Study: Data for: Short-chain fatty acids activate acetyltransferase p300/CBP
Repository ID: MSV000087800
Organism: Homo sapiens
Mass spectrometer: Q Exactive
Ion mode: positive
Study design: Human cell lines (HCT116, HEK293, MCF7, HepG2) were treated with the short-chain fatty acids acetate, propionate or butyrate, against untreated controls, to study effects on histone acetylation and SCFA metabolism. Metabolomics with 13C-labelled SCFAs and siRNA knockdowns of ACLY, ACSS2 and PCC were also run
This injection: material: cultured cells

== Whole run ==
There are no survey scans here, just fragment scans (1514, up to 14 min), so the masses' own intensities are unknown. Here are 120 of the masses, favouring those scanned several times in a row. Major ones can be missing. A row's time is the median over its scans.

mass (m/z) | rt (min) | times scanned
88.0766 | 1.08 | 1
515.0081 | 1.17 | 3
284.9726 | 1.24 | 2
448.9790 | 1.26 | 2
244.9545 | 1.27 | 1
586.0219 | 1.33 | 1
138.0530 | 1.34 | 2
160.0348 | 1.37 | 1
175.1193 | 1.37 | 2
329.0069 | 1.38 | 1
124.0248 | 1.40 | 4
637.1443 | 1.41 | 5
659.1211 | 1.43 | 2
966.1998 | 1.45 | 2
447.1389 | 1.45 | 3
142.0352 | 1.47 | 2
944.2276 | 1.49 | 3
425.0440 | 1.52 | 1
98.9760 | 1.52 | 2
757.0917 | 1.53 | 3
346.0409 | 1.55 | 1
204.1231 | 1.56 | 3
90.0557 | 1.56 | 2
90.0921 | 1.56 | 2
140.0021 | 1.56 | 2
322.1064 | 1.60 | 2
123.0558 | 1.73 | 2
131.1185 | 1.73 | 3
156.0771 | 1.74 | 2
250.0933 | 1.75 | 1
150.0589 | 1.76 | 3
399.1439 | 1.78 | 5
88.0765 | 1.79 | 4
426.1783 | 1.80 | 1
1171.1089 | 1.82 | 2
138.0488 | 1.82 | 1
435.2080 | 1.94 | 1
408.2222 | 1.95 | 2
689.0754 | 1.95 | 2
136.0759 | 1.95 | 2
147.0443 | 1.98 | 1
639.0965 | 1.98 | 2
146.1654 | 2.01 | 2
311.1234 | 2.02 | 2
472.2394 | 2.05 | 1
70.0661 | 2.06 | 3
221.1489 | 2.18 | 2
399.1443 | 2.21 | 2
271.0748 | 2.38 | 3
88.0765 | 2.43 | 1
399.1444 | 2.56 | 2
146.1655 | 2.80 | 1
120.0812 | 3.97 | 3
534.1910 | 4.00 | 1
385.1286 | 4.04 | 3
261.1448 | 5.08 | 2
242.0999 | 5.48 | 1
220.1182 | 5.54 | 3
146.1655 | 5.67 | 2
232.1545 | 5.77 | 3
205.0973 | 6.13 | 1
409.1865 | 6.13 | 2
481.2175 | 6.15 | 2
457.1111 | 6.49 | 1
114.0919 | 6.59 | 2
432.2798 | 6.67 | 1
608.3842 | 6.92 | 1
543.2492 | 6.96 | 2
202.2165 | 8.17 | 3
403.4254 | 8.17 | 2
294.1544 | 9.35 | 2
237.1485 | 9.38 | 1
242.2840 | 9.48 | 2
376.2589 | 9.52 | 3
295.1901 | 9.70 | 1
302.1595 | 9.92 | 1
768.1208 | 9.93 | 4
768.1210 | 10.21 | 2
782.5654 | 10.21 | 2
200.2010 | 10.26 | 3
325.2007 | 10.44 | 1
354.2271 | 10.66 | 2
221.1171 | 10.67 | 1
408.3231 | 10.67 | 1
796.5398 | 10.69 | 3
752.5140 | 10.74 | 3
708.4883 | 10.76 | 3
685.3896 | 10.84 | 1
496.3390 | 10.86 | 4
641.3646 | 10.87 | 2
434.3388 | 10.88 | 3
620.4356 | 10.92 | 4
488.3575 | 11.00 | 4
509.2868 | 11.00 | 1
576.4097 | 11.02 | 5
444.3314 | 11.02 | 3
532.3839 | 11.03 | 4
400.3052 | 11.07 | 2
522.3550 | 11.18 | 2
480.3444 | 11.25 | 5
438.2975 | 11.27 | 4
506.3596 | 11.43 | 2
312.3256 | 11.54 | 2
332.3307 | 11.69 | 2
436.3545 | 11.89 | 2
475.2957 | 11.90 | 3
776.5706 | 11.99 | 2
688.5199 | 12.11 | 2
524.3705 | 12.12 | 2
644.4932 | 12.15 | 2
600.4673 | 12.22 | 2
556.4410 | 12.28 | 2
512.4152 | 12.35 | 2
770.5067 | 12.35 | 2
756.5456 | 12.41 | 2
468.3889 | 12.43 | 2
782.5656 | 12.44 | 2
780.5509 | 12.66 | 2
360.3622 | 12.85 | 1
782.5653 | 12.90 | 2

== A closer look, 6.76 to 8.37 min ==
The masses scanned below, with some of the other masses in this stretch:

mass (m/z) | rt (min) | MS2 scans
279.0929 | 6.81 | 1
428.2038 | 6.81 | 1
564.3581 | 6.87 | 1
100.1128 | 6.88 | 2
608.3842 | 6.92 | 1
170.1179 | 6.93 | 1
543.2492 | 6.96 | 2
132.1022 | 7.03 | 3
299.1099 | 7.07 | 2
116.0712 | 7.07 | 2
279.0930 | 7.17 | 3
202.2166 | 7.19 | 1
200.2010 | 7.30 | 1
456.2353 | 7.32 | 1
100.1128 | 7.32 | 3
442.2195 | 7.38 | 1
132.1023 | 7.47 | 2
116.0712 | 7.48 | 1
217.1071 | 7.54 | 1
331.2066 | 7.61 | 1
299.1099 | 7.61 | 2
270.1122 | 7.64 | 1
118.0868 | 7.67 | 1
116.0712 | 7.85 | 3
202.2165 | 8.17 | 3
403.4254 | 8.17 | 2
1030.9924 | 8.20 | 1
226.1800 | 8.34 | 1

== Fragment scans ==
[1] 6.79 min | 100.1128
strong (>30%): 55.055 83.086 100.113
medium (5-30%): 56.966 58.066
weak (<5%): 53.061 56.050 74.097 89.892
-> Neutral losses: NH3 to 83.086, C3H6 to 58.066, C2H7N to 55.055. Likely Cyclohexylamine, NC1CCCCC1 (C6H13N, [M+H]+). Estimated probability 0.79.
Structure candidates for C6H13N [M+H]+, most likely first:
  Cyclohexylamine, NC1CCCCC1 (0.79)
  something else (0.21)

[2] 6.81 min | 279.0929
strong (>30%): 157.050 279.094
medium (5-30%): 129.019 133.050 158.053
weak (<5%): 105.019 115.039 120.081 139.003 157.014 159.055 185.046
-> Best ion formula, uncertain: C18H16OP+. Some main peaks are unassigned, so the spectrum may be mixed.

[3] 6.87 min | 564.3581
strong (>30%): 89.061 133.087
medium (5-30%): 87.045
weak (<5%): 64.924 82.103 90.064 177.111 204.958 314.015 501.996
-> C24H50O13, seen as [M+NH4]+; assigned to dodecaethylene glycol, OCCOCCOCCOCCOCCOCCOCCOCCOCCOCCOCCOCCO. Estimated probability 0.95.
Structure candidates for C24H50O13 [M+NH4]+, most likely first:
  dodecaethylene glycol, OCCOCCOCCOCCOCCOCCOCCOCCOCCOCCOCCOCCO (0.95)
  something else (0.05)

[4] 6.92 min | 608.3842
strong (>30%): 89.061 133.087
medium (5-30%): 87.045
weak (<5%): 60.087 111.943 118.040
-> C26H54O14, seen as [M+NH4]+; assigned to HO-PEG13-OH, OCCOCCOCCOCCOCCOCCOCCOCCOCCOCCOCCOCCOCCO. Estimated probability 0.96.
Structure candidates for C26H54O14 [M+NH4]+, most likely first:
  HO-PEG13-OH, OCCOCCOCCOCCOCCOCCOCCOCCOCCOCCOCCOCCOCCO (0.96)
  something else (0.04)

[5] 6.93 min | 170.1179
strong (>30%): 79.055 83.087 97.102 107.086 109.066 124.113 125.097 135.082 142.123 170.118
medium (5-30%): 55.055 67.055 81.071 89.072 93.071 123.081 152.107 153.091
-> Composition C9H16NO2+; not identified further. Estimated probability 1.00.
Structure candidates for C9H17NO3 [M+H-H2O]+, most likely first:
  9-amino-9-oxononanoic acid, NC(=O)CCCCCCCC(=O)O (0.10)
  something else (0.90)

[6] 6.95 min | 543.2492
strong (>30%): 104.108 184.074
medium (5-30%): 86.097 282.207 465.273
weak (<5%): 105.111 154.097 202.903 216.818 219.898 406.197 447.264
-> Small ions: 104.108 C5H14NO+, 86.097 C5H12N+. Possible markers: 104.108 (choline).

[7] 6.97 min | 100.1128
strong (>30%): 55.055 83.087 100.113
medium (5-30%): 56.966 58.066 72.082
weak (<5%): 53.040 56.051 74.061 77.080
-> Neutral losses: NH3 to 83.087, C3H6 to 58.066, C2H7N to 55.055. Likely Cyclohexylamine, NC1CCCCC1 (C6H13N, [M+H]+). Estimated probability 0.71. Likely class: Organonitrogen compounds.
Structure candidates for C6H13N [M+H]+, most likely first:
  Cyclohexylamine, NC1CCCCC1 (0.71)
  something else (0.29)

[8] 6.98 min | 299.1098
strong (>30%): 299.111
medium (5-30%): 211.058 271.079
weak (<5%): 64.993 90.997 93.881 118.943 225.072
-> Neutral losses: C2H4 to 271.079. [M+Na]+ of C12H20O7; best candidate, uncertain: Triethyl citrate, CCOC(=O)CC(O)(CC(=O)OCC)C(=O)OCC. This scan alone may not settle the call. Estimated probability 0.63.
Structure candidates for C12H20O7 [M+Na]+, most likely first:
  Triethyl citrate, CCOC(=O)CC(O)(CC(=O)OCC)C(=O)OCC (0.63)
  something else (0.37)

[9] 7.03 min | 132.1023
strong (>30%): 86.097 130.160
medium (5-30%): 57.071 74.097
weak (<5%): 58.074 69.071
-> Neutral losses: CH2O2 to 86.097, C2H5NO2 to 57.071. Composition C6H14NO2+; not identified further.

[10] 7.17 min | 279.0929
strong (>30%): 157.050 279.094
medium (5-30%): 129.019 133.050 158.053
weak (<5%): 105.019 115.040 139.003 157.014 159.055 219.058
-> Best ion formula, uncertain: C18H16OP+. Some main peaks are unassigned, so the spectrum may be mixed.

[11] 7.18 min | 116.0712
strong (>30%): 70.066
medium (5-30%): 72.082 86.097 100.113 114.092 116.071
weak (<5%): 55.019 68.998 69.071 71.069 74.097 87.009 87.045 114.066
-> Neutral losses: CO2 to 72.082, CH2O2 to 70.066. Tentatively Proline, O=C(O)C1CCCN1 or a related isomer (C5H9NO2, [M+H]+). Estimated probability 0.69.
Structure candidates for C5H9NO2 [M+H]+, most likely first:
  Proline, O=C(O)C1CCCN1 (0.48)
  something else (0.52)

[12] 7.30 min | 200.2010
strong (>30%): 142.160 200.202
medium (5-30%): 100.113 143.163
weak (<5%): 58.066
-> C12H26NO+; most likely C12H25NO as [M+H]+. No structure assigned. Estimated probability 0.99.
Structure candidates for C12H25NO [M+H]+, most likely first:
  4-(dibutylamino)butan-2-one, CCCCN(CCCC)CCC(C)=O (0.39)
  something else (0.61)

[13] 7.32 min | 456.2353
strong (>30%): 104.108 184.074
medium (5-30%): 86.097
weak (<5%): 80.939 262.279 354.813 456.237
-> Composition C19H39NO9P+; not identified further. Estimated probability 0.91.

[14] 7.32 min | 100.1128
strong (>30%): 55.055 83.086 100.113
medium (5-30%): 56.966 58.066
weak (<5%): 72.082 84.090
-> Neutral losses: NH3 to 83.086, C3H6 to 58.066, C2H7N to 55.055. Likely Cyclohexylamine, NC1CCCCC1 (C6H13N, [M+H]+). Estimated probability 0.71. Likely class: Organonitrogen compounds.
Structure candidates for C6H13N [M+H]+, most likely first:
  Cyclohexylamine, NC1CCCCC1 (0.71)
  something else (0.29)

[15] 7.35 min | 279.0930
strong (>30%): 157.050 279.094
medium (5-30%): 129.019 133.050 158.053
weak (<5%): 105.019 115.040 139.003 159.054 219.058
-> Best ion formula, uncertain: C18H16OP+. Some main peaks are unassigned, so the spectrum may be mixed.

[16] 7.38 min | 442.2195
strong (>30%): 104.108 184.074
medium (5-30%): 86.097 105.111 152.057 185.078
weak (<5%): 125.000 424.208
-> C18H37NO9P+; most likely C18H36NO9P as [M+H]+. No structure assigned. Estimated probability 0.90.

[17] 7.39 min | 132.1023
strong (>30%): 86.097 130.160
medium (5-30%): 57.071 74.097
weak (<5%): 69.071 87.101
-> Neutral losses: CH2O2 to 86.097, C2H5NO2 to 57.071. Composition C6H14NO2+; not identified further. Estimated probability 1.00.

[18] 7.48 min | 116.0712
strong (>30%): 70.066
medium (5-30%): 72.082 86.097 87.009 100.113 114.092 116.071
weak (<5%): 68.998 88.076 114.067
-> Neutral losses: CO2 to 72.082, CH2O2 to 70.066. Tentatively Proline, O=C(O)C1CCCN1 or a related isomer (C5H9NO2, [M+H]+). Estimated probability 0.69.
Structure candidates for C5H9NO2 [M+H]+, most likely first:
  Proline, O=C(O)C1CCCN1 (0.48)
  something else (0.52)

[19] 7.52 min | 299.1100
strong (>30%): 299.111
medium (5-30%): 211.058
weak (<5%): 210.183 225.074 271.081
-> Neutral losses: C2H4 to 271.081. Likely Triethyl citrate, CCOC(=O)CC(O)(CC(=O)OCC)C(=O)OCC (C12H20O7, [M+Na]+). Estimated probability 0.73.
Structure candidates for C12H20O7 [M+Na]+, most likely first:
  Triethyl citrate, CCOC(=O)CC(O)(CC(=O)OCC)C(=O)OCC (0.73)
  something else (0.27)

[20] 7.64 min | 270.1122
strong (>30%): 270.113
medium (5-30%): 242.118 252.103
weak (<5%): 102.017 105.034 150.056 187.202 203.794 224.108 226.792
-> C16H16NO3+; most likely C16H15NO3 as [M+H]+. No structure assigned. Estimated probability 0.92.

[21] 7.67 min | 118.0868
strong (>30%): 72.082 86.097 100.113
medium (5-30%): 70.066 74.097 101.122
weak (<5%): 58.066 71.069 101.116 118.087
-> Neutral losses: CO2 to 74.097, CH2O2 to 72.082. Composition C5H12NO2+; not identified further.

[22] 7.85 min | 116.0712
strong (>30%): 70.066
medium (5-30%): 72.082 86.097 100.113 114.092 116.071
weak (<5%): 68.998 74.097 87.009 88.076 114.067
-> Neutral losses: CO2 to 72.082, CH2O2 to 70.066. Tentatively Proline, O=C(O)C1CCCN1 or a related isomer (C5H9NO2, [M+H]+). Estimated probability 0.69.
Structure candidates for C5H9NO2 [M+H]+, most likely first:
  Proline, O=C(O)C1CCCN1 (0.48)
  something else (0.52)

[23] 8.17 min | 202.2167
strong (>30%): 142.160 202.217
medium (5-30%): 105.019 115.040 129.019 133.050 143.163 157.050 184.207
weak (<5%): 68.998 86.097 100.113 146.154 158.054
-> C12H28NO+; most likely C12H27NO as [M+H]+. No structure assigned. Estimated probability 0.90.
Structure candidates for C12H27NO [M+H]+, most likely first:
  4-(dibutylamino)butan-2-ol, CCCCN(CCCC)CCC(C)O (in silico) (0.15)
  1-(dibutylamino)butan-2-ol, CCCCN(CCCC)CC(O)CC (0.05)
  something else (0.80)

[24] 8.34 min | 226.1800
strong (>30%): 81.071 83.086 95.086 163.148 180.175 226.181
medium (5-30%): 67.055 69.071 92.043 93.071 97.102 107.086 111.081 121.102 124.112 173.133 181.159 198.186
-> Composition C13H24NO2+; not identified further. Estimated probability 1.00.
Structure candidates, most likely first:
  13-amino-13-oxotridecanoic acid, NC(=O)CCCCCCCCCCCC(=O)O as [M+H-H2O]+ (in silico) (0.09)
  azacyclotetradecane-2,14-dione, O=C1CCCCCCCCCCCC(=O)N1 as [M+H]+ (0.03)
  12-(methylamino)-12-oxododecanoic acid, CNC(=O)CCCCCCCCCCC(=O)O as [M+H-H2O]+ (0.03)
  something else (0.85)

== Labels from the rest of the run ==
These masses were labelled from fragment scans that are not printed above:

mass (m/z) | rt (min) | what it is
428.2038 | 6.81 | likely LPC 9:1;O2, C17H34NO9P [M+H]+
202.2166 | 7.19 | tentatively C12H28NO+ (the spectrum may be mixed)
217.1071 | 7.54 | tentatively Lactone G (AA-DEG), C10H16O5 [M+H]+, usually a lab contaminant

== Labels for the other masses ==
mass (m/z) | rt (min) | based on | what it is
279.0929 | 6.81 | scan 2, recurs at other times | tentatively C18H16OP+ (the spectrum may be mixed) (perhaps background, or a peak's tail)
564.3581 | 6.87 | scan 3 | dodecaethylene glycol, C24H50O13 [M+NH4]+, usually a lab contaminant
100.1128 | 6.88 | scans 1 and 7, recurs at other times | likely Cyclohexylamine, C6H13N [M+H]+, usually a lab contaminant (perhaps background, or a peak's tail)
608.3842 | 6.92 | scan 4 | HO-PEG13-OH, C26H54O14 [M+NH4]+, usually a lab contaminant
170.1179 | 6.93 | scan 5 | C9H16NO2+
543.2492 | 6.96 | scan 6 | unlabelled
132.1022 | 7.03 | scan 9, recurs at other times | probably C6H14NO2+ (perhaps background, or a peak's tail)
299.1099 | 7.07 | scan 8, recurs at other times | tentatively Triethyl citrate, C12H20O7 [M+Na]+, usually a lab contaminant (perhaps background, or a peak's tail)
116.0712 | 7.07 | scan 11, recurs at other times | tentatively Proline or an isomer, C5H9NO2 [M+H]+ (perhaps background, or a peak's tail)
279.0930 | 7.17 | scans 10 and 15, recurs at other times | tentatively C18H16OP+ (the spectrum may be mixed) (perhaps background, or a peak's tail)
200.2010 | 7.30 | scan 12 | probably C12H25NO [M+H]+
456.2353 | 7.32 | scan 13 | C19H39NO9P+
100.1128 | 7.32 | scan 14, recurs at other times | likely Cyclohexylamine, C6H13N [M+H]+, usually a lab contaminant (perhaps background, or a peak's tail)
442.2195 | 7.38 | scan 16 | probably C18H36NO9P [M+H]+
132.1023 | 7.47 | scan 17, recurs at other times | C6H14NO2+ (perhaps background, or a peak's tail)
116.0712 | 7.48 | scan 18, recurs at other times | tentatively Proline or an isomer, C5H9NO2 [M+H]+ (perhaps background, or a peak's tail)
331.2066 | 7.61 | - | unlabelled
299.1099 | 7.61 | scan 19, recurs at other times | likely Triethyl citrate, C12H20O7 [M+Na]+, usually a lab contaminant (perhaps background, or a peak's tail)
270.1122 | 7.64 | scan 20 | probably C16H15NO3 [M+H]+
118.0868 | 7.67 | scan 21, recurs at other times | probably C5H12NO2+ (perhaps background, or a peak's tail)
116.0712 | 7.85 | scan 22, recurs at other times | tentatively Proline or an isomer, C5H9NO2 [M+H]+ (perhaps background, or a peak's tail)
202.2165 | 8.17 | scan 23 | probably C12H27NO [M+H]+
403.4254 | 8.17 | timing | probably [2M+H]+ of the molecule that gives 202.2165 (C12H27NO)
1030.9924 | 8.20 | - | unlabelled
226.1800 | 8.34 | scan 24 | C13H24NO2+

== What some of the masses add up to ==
- At 8.17 min, 2 masses probably come from one molecule, C12H27NO: 202.2165 [M+H]+ and 403.4254 [2M+H]+.